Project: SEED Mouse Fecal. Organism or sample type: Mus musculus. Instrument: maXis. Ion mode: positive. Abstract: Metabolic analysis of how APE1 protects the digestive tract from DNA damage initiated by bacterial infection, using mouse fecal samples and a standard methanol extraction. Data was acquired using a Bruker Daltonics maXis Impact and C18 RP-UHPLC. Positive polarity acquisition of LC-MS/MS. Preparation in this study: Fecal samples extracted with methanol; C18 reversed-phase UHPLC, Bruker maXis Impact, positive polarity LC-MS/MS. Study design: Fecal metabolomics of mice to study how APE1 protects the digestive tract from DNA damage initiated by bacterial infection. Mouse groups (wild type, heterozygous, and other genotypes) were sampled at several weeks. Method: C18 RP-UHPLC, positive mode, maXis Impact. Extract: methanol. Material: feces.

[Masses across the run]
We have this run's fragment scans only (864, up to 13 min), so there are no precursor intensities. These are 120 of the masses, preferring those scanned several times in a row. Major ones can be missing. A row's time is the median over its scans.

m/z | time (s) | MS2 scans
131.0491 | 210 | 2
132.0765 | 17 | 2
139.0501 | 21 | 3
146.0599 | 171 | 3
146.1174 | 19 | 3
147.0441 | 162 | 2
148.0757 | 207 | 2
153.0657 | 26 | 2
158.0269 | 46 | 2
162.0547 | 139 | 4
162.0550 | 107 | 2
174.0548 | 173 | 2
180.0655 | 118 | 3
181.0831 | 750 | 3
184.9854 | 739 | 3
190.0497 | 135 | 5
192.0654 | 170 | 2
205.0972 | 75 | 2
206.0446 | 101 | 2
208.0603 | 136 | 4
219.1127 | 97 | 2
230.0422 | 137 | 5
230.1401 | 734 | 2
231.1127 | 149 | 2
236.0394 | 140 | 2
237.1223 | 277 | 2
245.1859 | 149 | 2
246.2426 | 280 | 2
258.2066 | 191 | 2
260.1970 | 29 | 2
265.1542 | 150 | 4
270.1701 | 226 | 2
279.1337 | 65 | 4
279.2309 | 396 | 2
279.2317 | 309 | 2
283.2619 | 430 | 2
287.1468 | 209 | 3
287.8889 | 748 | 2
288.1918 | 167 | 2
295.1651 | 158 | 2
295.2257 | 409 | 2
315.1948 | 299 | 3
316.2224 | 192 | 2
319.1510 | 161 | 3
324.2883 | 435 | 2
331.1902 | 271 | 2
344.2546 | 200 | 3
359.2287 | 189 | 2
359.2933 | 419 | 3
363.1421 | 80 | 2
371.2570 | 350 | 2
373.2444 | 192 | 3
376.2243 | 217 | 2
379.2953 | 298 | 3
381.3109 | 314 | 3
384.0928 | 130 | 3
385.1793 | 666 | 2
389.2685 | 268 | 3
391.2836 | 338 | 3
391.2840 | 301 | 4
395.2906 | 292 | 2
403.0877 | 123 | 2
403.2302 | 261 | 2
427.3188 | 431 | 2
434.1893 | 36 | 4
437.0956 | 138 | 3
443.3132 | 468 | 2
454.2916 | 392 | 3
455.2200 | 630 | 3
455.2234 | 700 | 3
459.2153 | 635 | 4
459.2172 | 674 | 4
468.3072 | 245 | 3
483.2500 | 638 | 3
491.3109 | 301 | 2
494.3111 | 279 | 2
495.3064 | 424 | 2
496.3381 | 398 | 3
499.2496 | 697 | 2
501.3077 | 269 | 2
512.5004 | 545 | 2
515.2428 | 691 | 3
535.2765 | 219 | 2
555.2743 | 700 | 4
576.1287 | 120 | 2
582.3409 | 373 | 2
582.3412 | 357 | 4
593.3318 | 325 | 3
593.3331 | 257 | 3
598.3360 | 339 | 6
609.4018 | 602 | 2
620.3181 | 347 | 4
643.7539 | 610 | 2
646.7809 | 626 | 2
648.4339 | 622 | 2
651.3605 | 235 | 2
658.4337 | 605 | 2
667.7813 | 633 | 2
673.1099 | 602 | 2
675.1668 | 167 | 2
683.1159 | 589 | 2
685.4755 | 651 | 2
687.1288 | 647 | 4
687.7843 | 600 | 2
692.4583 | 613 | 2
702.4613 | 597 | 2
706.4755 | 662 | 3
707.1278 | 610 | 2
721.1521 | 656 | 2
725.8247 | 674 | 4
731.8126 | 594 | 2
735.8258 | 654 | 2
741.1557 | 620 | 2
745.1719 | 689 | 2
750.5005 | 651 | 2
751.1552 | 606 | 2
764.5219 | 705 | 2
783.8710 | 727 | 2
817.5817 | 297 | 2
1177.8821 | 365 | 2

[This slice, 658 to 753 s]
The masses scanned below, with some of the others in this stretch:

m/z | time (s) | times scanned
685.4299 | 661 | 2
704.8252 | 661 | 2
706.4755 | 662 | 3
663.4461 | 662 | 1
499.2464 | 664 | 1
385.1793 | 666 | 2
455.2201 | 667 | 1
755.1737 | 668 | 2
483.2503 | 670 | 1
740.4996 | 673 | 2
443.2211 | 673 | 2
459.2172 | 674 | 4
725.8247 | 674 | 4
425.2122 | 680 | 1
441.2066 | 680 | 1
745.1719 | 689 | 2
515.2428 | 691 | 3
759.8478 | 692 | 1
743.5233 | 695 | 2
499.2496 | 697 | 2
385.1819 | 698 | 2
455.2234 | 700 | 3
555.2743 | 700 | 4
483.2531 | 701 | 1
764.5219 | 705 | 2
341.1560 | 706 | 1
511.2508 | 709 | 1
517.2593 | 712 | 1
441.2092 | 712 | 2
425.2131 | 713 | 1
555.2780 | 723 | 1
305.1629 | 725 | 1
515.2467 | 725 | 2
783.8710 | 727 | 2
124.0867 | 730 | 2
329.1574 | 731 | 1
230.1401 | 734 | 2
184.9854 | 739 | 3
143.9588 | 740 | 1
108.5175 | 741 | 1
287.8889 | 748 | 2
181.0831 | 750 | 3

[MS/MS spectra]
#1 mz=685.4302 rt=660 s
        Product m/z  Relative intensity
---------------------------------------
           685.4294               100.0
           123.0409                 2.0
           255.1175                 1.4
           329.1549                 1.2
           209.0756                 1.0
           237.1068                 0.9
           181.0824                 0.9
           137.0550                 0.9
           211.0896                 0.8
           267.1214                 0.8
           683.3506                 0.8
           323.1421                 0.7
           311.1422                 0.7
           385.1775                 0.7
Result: Tentative composition C42H63NaO4P+. Another ion of the same compound would help confirm this.

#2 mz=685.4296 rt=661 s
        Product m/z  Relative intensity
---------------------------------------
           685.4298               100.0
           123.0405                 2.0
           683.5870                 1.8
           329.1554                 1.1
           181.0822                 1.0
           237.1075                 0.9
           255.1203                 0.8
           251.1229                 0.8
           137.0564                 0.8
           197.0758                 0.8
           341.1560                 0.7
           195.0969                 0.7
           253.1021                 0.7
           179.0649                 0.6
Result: Tentative composition C42H63NaO4P+. Another ion of the same compound would help confirm this.

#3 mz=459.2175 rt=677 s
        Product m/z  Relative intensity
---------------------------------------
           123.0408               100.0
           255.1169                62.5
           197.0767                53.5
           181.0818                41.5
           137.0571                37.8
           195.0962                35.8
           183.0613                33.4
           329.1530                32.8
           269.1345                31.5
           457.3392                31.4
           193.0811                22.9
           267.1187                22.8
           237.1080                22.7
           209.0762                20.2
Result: No confident formula. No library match.

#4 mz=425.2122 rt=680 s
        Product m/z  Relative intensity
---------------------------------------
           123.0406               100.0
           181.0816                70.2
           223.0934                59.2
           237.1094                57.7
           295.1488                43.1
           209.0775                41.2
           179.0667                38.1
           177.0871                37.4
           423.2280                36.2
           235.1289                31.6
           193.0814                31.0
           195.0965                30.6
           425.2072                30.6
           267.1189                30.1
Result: Ion C20H34NaO8+, likely [M+Na]+ of C20H34O8; structure open. A better scan would help confirm this.
Fragment ions:
  123.0406: C5H8NaO2+
  177.0871: C9H14NaO2+
  179.0667: C8H12NaO3+
  209.0775: C9H14NaO4+
  223.0934: C10H16NaO4+
  235.1289: C12H20NaO3+
  237.1094: C11H18NaO4+
  267.1189: C12H20NaO5+
  295.1488: C14H24NaO5+

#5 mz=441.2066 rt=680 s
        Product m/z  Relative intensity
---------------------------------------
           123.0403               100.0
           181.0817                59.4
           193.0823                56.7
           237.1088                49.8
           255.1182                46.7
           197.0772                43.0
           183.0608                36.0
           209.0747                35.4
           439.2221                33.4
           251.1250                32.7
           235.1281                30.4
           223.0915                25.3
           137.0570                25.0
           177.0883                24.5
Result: Ion C20H34NaO9+, likely [M+Na]+ of C20H34O9; structure open. A better scan would help confirm this.
Fragment ions:
  123.0403: C5H8NaO2+
  137.0570: C6H10NaO2+
  177.0883: C9H14NaO2+
  193.0823: C9H14NaO3+
  197.0772: C8H14NaO4+
  237.1088: C11H18NaO4+
  251.1250: C12H20NaO4+
  255.1182: C11H20NaO5+

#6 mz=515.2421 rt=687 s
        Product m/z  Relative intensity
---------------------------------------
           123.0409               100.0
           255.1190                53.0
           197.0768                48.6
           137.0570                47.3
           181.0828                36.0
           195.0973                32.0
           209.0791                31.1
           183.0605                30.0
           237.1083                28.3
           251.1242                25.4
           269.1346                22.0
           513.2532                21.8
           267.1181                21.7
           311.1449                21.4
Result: Tentative composition C21H35N6O9+. The call may need more than this one scan.
Fragment ions:
  181.0828: C6H9N6O+
  183.0605: C4H11N2O6+

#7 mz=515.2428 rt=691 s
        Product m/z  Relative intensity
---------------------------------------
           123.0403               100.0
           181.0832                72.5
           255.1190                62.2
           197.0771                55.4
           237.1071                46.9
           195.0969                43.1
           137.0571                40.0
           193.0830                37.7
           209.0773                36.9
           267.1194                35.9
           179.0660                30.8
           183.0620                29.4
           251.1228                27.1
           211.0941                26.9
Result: Tentative composition C21H35N6O9+. The call may need more than this one scan.
Fragment ions:
  181.0832: C6H9N6O+
  193.0830: C7H9N6O+
  195.0969: C6H15N2O5+
  211.0941: C7H11N6O2+
  237.1071: C8H17N2O6+

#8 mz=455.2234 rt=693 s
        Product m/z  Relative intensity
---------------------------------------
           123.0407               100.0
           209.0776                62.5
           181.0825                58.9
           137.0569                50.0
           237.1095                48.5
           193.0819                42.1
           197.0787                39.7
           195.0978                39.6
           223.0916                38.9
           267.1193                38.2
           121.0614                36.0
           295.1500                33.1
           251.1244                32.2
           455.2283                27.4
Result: Ion C21H36NaO9+, likely [M+Na]+ of C21H36O9; structure open. A better scan would help confirm this.
Fragment ions:
  121.0614: C6H10NaO+
  123.0407: C5H8NaO2+
  137.0569: C6H10NaO2+
  181.0825: C8H14NaO3+
  193.0819: C9H14NaO3+
  195.0978: C9H16NaO3+
  197.0787: C8H14NaO4+
  209.0776: C9H14NaO4+
  237.1095: C11H18NaO4+
  251.1244: C12H20NaO4+
  267.1193: C12H20NaO5+
  295.1500: C14H24NaO5+
  455.2283: precursor

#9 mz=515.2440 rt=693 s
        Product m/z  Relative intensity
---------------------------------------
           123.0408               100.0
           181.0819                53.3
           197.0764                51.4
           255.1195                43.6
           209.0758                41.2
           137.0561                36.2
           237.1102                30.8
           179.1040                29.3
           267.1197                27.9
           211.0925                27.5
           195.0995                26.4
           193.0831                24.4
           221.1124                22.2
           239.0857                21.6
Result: Tentative composition C21H35N6O9+. The call may need more than this one scan.
Fragment ions:
  179.1040: C7H11N6+
  193.0831: C7H9N6O+
  209.0758: C6H13N2O6+
  221.1124: C8H17N2O5+

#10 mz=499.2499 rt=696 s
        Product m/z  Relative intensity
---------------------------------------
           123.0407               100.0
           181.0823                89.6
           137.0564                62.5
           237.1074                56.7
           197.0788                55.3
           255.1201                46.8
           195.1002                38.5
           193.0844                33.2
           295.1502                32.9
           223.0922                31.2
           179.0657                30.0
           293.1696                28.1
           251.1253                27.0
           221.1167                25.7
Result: Tentative composition C23H40NaO10+. A better scan would help confirm this.
Fragment ions:
  123.0407: C5H8NaO2+
  137.0564: C6H10NaO2+
  181.0823: C8H14NaO3+
  195.1002: C11H15O3+
  197.0788: C8H14NaO4+
  221.1167: C13H17O3+
  223.0922: C10H16NaO4+
  251.1253: C12H20NaO4+
  255.1201: C11H20NaO5+
  295.1502: C14H24NaO5+

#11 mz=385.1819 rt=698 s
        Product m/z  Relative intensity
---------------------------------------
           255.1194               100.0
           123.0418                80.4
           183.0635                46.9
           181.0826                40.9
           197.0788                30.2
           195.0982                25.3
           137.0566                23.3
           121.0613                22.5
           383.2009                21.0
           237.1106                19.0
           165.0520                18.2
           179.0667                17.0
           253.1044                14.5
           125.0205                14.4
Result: Tentative composition C17H30NaO8+.
Fragment ions:
  121.0613: C6H10NaO+
  123.0418: C5H8NaO2+
  125.0205: C4H6NaO3+
  137.0566: C6H10NaO2+
  165.0520: C7H10NaO3+
  179.0667: C8H12NaO3+
  181.0826: C8H14NaO3+
  195.0982: C9H16NaO3+
  197.0788: C8H14NaO4+
  237.1106: C11H18NaO4+
  253.1044: C11H18NaO5+
  255.1194: C11H20NaO5+

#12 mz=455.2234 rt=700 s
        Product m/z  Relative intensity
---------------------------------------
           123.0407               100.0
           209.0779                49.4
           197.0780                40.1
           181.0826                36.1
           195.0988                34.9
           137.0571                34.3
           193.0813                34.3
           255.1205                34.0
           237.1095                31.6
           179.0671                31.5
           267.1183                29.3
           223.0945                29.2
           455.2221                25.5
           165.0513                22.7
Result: Ion C21H36NaO9+, likely [M+Na]+ of C21H36O9; structure open. A better scan would help confirm this.
Fragment ions:
  123.0407: C5H8NaO2+
  137.0571: C6H10NaO2+
  165.0513: C7H10NaO3+
  179.0671: C8H12NaO3+
  181.0826: C8H14NaO3+
  195.0988: C9H16NaO3+
  197.0780: C8H14NaO4+
  209.0779: C9H14NaO4+
  237.1095: C11H18NaO4+
  267.1183: C12H20NaO5+
  455.2221: precursor

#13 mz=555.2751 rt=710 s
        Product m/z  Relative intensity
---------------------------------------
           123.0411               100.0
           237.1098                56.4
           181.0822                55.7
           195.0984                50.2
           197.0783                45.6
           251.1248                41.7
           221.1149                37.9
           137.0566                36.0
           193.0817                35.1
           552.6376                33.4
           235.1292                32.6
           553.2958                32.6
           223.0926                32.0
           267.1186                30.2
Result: Ranked ion formulas (unconfirmed): C26H44NaO11+ 0.09. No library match.

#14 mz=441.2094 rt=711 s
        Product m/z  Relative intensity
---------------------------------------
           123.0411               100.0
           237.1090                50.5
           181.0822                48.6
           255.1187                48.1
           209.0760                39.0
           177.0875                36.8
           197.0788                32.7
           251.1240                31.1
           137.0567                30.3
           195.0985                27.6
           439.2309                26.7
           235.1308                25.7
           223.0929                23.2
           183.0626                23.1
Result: Tentative composition C20H34NaO9+. A better scan would help confirm this.
Fragment ions:
  123.0411: C5H8NaO2+
  137.0567: C6H10NaO2+
  177.0875: C9H14NaO2+
  181.0822: C8H14NaO3+
  183.0626: C7H12NaO4+
  195.0985: C9H16NaO3+
  197.0788: C8H14NaO4+
  223.0929: C10H16NaO4+
  237.1090: C11H18NaO4+
  251.1240: C12H20NaO4+
  255.1187: C11H20NaO5+

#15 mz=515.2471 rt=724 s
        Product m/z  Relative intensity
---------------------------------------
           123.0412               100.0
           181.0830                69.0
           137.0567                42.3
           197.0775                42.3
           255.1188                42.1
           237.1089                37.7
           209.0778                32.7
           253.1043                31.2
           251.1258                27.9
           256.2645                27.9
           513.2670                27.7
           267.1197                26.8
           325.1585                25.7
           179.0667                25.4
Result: Tentative composition C21H35N6O9+. The call may need more than this one scan.
Fragment ions:
  181.0830: C6H9N6O+
  209.0778: C7H9N6O2+
  253.1043: C9H13N6O3+

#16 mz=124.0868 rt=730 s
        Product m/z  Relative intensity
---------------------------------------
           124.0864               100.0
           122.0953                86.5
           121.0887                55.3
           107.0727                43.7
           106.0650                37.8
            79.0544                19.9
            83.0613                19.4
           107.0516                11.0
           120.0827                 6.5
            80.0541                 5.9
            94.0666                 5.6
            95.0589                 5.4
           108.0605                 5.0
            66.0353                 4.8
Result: Tentative composition C6H10N3+. Possibly formed in the source. Some main peaks are unassigned, so the spectrum may be mixed.

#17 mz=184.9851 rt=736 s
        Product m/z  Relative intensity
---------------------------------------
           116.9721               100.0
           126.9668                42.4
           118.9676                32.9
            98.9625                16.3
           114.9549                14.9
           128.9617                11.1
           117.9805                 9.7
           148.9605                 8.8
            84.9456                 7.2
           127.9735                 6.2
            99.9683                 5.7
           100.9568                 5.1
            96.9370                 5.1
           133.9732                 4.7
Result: Reads as inorganic or metal-containing ion.

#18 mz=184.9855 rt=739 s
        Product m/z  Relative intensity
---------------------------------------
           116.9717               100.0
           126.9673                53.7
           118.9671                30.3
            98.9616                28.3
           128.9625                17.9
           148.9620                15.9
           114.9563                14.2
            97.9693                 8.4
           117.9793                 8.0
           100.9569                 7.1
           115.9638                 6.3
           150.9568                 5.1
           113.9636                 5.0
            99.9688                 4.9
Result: Reads as inorganic or metal-containing ion.

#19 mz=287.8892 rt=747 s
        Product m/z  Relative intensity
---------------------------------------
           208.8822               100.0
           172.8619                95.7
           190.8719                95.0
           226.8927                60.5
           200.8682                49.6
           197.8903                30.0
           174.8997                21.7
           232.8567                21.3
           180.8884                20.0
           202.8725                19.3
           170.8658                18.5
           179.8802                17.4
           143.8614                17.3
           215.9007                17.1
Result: Reads as inorganic or metal-containing ion.

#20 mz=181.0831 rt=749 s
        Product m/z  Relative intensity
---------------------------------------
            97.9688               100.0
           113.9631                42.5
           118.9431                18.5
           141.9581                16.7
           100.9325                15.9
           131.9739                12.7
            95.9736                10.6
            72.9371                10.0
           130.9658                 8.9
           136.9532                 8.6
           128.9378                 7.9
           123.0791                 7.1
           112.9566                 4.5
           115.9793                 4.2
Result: Reads as inorganic or metal-containing ion.

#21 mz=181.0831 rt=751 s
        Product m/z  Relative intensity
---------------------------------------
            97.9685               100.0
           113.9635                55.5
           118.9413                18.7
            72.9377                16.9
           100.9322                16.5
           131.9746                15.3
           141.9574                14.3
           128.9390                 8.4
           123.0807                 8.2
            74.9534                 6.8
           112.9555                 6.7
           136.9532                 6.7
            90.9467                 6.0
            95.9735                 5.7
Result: Reads as inorganic or metal-containing ion.

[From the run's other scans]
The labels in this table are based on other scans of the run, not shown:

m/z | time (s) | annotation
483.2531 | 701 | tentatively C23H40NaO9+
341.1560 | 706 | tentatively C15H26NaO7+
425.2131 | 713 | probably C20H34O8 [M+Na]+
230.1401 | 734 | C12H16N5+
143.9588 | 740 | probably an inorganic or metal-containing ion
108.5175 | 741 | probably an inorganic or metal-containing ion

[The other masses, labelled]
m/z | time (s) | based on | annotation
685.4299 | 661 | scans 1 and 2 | tentatively C42H63NaO4P+
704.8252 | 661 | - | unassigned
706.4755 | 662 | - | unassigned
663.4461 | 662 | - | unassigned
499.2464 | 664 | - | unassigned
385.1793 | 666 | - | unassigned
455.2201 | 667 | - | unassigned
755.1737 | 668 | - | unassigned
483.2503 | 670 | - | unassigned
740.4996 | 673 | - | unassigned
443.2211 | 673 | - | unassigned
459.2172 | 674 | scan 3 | unassigned
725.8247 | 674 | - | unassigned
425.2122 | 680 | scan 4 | probably C20H34O8 [M+Na]+
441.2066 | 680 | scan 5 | probably C20H34O9 [M+Na]+
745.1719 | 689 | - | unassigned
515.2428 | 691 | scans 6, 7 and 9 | tentatively C21H35N6O9+
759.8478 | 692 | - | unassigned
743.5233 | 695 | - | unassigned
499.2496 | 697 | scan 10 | tentatively C23H40NaO10+
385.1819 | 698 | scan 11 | tentatively C17H30NaO8+
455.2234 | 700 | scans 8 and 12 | probably C21H36O9 [M+Na]+
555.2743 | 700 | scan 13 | unassigned
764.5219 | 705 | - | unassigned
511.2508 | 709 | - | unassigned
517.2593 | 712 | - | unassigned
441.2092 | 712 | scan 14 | tentatively C20H34NaO9+
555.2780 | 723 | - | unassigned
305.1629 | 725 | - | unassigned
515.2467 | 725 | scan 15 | tentatively C21H35N6O9+
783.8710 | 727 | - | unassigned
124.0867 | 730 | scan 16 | tentatively C6H10N3+ (the spectrum may be mixed)
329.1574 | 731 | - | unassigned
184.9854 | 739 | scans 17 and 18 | probably an inorganic or metal-containing ion
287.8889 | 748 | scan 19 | probably an inorganic or metal-containing ion
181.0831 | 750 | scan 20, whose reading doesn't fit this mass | unassigned